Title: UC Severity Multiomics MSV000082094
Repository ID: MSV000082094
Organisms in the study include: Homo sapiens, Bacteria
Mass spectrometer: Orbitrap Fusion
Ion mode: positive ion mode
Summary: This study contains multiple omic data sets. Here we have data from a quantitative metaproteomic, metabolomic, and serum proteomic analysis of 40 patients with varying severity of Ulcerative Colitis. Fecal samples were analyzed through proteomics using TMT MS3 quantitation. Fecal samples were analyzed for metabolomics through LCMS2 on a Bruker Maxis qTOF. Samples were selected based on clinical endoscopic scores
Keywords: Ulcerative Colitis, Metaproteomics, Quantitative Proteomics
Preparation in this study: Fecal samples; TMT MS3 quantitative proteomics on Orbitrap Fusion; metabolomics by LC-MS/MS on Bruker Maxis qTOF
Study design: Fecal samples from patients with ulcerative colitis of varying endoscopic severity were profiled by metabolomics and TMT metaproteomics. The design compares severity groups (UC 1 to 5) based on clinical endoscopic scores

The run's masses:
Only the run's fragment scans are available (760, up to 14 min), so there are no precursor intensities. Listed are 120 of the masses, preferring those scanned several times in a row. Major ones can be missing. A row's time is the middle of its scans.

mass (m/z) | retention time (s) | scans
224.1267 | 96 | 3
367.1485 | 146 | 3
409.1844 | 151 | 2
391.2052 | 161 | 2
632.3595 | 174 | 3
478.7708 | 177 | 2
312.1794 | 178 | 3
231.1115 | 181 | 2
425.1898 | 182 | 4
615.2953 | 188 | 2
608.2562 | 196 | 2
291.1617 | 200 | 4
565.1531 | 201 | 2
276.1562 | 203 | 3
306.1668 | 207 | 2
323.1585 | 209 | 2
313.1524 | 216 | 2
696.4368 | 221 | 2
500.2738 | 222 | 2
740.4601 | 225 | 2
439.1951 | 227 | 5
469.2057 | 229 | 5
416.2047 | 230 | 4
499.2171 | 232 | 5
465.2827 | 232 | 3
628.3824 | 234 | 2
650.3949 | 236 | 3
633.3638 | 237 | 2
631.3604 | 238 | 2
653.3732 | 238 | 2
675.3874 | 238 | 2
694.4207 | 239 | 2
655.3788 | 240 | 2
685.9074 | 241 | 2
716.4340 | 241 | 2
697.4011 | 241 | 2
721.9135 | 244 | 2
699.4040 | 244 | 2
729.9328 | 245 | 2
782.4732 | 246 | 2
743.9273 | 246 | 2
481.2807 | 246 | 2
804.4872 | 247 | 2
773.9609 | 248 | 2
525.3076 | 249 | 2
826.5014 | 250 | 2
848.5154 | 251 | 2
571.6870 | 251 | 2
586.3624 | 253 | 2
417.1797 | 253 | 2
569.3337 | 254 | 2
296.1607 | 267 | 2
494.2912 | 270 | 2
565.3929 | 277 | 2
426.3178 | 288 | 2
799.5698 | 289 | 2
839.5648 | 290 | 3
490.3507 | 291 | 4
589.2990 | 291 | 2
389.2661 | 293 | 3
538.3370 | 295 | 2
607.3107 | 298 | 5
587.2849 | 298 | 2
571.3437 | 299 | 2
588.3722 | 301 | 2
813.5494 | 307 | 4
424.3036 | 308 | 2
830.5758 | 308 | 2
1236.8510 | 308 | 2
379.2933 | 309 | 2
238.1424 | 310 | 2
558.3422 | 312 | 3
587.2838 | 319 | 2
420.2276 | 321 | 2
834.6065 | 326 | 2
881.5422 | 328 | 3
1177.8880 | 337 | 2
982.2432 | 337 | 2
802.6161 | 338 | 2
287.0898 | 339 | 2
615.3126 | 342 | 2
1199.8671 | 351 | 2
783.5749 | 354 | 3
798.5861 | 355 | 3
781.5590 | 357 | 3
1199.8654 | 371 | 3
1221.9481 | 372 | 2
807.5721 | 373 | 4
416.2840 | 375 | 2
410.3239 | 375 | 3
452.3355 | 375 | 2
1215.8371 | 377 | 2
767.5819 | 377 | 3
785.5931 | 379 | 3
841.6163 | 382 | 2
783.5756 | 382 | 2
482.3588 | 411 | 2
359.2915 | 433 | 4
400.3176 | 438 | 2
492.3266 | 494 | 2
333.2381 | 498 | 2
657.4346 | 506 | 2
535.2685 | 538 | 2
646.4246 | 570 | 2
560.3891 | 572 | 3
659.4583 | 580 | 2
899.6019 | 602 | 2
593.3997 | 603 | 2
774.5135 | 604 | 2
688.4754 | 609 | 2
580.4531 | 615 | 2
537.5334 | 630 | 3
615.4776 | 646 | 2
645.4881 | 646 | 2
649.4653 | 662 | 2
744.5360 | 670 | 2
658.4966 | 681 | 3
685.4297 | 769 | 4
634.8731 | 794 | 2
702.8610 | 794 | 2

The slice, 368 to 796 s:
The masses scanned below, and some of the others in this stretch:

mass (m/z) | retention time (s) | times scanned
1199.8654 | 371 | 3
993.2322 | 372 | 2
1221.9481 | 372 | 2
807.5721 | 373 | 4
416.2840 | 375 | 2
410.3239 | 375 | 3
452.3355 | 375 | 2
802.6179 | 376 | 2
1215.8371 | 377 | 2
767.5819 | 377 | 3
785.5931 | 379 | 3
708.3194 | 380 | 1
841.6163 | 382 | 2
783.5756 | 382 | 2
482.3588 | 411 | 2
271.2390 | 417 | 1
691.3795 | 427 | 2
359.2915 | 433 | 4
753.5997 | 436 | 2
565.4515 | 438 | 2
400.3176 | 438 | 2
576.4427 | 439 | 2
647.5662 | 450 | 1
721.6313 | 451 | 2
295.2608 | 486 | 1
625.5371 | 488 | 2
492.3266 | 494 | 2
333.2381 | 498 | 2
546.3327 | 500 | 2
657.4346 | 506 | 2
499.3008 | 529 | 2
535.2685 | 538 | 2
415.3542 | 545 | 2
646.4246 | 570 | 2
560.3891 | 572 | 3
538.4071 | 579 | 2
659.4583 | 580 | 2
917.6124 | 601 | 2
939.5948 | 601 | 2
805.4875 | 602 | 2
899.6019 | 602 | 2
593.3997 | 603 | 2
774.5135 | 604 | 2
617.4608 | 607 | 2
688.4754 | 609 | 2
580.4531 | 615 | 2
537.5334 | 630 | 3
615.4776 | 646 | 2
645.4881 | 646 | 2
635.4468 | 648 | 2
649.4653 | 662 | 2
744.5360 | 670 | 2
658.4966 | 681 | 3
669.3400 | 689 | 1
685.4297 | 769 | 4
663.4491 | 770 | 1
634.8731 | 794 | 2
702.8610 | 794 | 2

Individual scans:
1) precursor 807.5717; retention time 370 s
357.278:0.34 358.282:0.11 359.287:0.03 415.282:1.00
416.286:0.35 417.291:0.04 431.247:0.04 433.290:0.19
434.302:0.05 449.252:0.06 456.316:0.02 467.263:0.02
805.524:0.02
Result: Composition C48H80NaO8+; not identified further. Class: Steroids and steroid derivatives.

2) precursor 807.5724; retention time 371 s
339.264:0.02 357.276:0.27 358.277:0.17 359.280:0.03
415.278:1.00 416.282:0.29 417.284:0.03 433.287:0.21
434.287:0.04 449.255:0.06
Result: Composition C48H80NaO8+; not identified further. Class: Steroids and steroid derivatives.

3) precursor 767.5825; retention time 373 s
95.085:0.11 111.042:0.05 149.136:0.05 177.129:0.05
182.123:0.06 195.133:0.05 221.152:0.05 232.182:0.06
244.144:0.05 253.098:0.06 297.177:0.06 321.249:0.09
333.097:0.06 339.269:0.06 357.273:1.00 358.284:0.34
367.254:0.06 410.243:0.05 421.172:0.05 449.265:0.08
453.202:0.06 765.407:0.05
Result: Best ion formula, uncertain: C48H79O7+. Some main peaks are unassigned, so the spectrum may be mixed.

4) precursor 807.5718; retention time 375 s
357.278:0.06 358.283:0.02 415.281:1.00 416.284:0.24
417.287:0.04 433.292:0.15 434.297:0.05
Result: Composition C48H80NaO8+; not identified further. Class: Steroids and steroid derivatives.

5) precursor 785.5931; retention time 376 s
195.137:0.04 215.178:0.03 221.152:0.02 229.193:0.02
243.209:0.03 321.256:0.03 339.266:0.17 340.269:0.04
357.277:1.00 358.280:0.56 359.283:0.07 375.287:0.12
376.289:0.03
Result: Composition C48H81O8+; not identified further. Class: Steroids and steroid derivatives.

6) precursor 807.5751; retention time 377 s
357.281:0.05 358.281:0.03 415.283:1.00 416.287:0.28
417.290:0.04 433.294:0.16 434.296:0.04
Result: Composition C48H80NaO8+; not identified further. Class: Steroids and steroid derivatives.

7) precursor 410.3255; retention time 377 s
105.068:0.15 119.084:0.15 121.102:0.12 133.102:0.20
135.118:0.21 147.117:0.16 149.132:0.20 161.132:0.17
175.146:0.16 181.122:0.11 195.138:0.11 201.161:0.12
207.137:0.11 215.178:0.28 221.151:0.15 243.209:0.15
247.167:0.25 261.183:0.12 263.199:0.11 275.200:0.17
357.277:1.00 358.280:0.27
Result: Composition C24H44NO4+; not identified further. Class: Steroids and steroid derivatives.

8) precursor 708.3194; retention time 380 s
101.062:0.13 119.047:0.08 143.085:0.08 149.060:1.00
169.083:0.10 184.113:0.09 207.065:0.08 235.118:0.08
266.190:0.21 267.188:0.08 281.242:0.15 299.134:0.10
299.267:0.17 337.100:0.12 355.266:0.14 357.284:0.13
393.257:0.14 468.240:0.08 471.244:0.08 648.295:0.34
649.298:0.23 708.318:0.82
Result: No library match. No confident formula. Mass differences fit C2H4O2 to 648.295. Fragments with one fitting formula: 143.085 C11H11+.

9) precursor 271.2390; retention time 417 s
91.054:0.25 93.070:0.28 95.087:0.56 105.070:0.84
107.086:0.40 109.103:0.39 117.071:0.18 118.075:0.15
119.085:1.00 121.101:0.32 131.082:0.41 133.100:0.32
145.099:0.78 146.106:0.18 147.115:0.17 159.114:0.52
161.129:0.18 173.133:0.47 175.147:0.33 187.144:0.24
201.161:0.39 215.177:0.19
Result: Composition C20H31+; not identified further.

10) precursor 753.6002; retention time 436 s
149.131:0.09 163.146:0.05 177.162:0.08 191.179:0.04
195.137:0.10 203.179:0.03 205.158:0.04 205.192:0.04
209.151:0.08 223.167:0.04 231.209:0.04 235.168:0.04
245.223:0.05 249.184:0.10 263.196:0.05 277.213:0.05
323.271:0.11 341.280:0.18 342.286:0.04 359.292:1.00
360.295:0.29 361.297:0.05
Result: Composition C48H81O6+; not identified further.

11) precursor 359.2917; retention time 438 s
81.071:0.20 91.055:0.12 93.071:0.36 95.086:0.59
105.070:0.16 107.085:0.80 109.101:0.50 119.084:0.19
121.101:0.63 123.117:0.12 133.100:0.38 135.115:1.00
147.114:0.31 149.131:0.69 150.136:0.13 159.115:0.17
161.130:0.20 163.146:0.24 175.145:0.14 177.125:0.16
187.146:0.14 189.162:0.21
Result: Composition C24H39O2+; not identified further. Class: Steroids and steroid derivatives.

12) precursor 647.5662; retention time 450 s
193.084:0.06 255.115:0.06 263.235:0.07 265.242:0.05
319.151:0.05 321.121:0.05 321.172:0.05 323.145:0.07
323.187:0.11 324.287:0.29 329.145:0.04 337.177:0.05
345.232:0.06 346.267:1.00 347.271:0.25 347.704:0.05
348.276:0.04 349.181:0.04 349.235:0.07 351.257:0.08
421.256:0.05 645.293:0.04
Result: Best ion formula, uncertain: C40H75N2O4+. A better scan would help confirm this.

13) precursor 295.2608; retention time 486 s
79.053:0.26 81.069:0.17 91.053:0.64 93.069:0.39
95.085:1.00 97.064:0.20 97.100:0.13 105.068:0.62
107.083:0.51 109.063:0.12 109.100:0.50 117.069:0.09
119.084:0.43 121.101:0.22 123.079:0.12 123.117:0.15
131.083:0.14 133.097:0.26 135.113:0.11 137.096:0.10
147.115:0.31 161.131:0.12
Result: Composition C19H35O2+; not identified further. A better scan would help confirm this.

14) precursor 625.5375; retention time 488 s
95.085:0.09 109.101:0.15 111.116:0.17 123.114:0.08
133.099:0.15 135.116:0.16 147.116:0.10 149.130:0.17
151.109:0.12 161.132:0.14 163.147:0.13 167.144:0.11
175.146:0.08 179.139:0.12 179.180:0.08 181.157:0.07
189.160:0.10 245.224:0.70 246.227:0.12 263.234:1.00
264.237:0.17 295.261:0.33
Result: Composition C38H73O6+; not identified further.

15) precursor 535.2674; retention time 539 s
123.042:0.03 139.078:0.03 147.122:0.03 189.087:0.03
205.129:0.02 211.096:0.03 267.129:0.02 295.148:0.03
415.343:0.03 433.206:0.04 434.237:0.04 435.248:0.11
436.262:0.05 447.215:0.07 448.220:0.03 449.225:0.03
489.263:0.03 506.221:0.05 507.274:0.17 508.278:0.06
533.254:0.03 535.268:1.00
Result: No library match. No confident formula. Mass differences fit CO to 507.274, CH2O2 to 489.263.

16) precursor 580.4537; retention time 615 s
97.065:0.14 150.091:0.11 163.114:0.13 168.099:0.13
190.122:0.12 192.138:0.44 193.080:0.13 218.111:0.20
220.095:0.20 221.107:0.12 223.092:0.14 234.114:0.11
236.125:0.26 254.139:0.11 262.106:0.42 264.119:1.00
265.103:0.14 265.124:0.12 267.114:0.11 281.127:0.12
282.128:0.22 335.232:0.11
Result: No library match. No confident formula. Fragments with one fitting formula: 150.091 C9H12NO+, 97.065 C6H9O+.

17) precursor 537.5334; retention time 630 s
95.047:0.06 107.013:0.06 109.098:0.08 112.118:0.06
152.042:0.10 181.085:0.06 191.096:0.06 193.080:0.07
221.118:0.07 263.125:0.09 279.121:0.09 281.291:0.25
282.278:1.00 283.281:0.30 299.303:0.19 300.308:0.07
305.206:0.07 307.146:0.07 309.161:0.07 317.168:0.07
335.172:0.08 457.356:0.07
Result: Best ion formula, uncertain: C34H69N2O2+.
Chance of each structure for C34H68N2O2 [M+H]+:
N-[2-(hexadecanoylamino)ethyl]hexadecanamide, CCCCCCCCCCCCCCCC(=O)NCCNC(=O)CCCCCCCCCCCCCCC 0.23
2-hexyl-N-[2-(2-hexyldecanoylamino)ethyl]decanamide, CCCCCCCCC(CCCCCC)C(=O)NCCNC(=O)C(CCCCCC)CCCCCCCC 0.03
something else 0.74

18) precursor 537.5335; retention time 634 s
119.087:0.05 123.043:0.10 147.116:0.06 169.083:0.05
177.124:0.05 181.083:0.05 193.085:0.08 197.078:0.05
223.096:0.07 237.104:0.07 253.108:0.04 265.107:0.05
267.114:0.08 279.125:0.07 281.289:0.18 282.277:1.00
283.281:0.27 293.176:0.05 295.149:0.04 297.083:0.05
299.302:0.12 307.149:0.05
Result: Best ion formula, uncertain: C34H69N2O2+. A better scan would help confirm this.
Chance of each structure for C34H68N2O2 [M+H]+:
N-[2-(hexadecanoylamino)ethyl]hexadecanamide, CCCCCCCCCCCCCCCC(=O)NCCNC(=O)CCCCCCCCCCCCCCC 0.23
2-hexyl-N-[2-(2-hexyldecanoylamino)ethyl]decanamide, CCCCCCCCC(CCCCCC)C(=O)NCCNC(=O)C(CCCCCC)CCCCCCCC 0.03
something else 0.74

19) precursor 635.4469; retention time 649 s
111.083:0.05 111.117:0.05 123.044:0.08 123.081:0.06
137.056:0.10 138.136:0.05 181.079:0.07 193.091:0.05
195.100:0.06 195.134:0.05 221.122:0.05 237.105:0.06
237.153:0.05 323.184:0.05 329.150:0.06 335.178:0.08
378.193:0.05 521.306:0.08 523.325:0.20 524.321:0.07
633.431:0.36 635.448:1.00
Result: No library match. No confident formula. Fragments with one fitting formula: 123.081 C8H11O+, 123.044 C7H7O2+, 111.117 C8H15+.

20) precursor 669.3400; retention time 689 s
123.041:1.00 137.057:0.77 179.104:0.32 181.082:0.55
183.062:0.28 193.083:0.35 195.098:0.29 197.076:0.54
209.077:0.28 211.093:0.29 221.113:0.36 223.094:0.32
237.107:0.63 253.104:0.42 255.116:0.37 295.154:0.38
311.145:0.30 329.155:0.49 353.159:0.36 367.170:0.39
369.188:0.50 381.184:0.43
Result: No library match. Ranked ion formulas (unconfirmed): C32H54NaO13+, score 0.10.

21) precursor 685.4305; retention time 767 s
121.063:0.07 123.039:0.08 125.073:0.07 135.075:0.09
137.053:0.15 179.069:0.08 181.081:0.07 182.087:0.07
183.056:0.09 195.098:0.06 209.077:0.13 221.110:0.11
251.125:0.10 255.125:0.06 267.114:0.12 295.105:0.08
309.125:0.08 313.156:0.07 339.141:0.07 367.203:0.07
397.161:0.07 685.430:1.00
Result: Best ion formula, uncertain: C42H63NaO4P+. Another ion of the same compound would help confirm this.

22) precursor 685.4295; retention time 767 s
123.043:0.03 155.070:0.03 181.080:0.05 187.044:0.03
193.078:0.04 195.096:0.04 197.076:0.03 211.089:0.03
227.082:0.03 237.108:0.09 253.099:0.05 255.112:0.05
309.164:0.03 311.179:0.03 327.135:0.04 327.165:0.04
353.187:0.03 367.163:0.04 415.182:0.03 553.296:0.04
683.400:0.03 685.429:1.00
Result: Best ion formula, uncertain: C42H63NaO4P+. Another ion of the same compound would help confirm this.

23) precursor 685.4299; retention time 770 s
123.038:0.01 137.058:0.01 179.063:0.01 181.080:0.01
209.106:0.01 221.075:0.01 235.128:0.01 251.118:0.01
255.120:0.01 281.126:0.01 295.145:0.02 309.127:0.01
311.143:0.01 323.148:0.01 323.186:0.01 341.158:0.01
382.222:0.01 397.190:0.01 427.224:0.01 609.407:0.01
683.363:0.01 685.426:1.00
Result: Composition C42H63NaO4P+; not identified further. Another ion of the same compound would help confirm this.

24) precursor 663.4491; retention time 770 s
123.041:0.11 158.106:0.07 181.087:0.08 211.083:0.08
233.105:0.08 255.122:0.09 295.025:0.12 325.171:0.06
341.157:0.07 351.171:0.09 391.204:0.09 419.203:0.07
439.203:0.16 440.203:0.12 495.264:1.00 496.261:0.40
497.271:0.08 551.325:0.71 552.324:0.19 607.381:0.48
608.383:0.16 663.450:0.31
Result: Likely Tris(2,4-di-tert-butylphenyl)phosphate, CC(C)(C)c1ccc(OP(=O)(Oc2ccc(C(C)(C)C)cc2C(C)(C)C)Oc2ccc(C(C)(C)C)cc2C(C)(C)C)c(C(C)(C)C)c1 (C42H63O4P, [M+H]+). Class: Organic phosphoric acids and derivatives.
Chance of each structure for C42H63O4P [M+H]+:
Tris(2,4-di-tert-butylphenyl)phosphate, CC(C)(C)c1ccc(OP(=O)(Oc2ccc(C(C)(C)C)cc2C(C)(C)C)Oc2ccc(C(C)(C)C)cc2C(C)(C)C)c(C(C)(C)C)c1 0.77
something else 0.23

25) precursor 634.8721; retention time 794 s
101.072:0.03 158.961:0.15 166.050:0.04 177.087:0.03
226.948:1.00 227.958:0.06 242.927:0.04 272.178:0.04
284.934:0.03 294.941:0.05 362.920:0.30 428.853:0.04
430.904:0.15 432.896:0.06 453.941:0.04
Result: Likely salt cluster ion.

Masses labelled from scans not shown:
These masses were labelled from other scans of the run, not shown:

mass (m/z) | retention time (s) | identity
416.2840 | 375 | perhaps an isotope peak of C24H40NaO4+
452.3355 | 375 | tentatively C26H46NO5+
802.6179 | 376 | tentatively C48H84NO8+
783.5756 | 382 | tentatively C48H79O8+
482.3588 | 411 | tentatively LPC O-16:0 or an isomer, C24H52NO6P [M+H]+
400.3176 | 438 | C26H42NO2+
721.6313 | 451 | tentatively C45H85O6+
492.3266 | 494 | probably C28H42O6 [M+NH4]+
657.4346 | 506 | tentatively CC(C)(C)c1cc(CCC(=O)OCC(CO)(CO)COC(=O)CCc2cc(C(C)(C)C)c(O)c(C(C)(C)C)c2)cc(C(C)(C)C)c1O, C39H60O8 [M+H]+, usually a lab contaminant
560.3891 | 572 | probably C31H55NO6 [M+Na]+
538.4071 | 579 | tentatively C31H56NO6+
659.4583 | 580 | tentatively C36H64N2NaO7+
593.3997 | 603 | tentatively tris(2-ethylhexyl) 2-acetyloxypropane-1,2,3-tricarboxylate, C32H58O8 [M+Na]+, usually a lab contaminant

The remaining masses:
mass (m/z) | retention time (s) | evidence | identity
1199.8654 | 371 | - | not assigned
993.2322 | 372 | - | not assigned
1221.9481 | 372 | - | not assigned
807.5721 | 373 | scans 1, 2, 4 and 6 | C48H80NaO8+
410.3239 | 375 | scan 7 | C24H44NO4+
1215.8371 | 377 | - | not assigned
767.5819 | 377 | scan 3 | tentatively C48H79O7+ (the spectrum may be mixed)
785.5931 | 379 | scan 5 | C48H81O8+
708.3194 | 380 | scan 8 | not assigned
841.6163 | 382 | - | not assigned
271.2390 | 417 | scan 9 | probably C20H31+
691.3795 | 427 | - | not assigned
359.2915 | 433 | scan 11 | C24H39O2+
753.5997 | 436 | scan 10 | C48H81O6+
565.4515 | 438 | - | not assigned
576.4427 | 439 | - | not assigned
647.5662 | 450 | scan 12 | tentatively C40H75N2O4+
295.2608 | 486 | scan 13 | probably C19H35O2+
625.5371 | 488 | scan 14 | C38H73O6+
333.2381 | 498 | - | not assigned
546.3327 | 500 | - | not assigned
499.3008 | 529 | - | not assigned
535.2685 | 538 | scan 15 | not assigned
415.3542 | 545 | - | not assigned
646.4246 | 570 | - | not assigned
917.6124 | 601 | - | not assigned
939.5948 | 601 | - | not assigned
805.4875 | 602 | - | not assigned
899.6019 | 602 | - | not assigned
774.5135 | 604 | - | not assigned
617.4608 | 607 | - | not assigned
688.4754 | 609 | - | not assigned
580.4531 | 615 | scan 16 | not assigned
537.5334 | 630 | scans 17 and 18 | tentatively C34H69N2O2+
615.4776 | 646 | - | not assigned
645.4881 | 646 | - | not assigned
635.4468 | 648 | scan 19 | not assigned
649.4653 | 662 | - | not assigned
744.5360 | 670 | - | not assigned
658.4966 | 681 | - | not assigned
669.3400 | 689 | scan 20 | not assigned
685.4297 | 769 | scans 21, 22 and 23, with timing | probably [M+Na]+ of the molecule that gives 663.4491 (likely Tris(2,4-di-tert-butylphenyl)phosphate), usually a lab contaminant
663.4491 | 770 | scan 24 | likely Tris(2,4-di-tert-butylphenyl)phosphate, C42H63O4P [M+H]+, usually a lab contaminant
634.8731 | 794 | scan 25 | probably a salt cluster ion
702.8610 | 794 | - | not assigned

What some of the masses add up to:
- At 770 s, 2 masses probably come from one molecule, likely Tris(2,4-di-tert-butylphenyl)phosphate (C42H63O4P), usually a lab contaminant: 663.4491 [M+H]+ and 685.4297 [M+Na]+.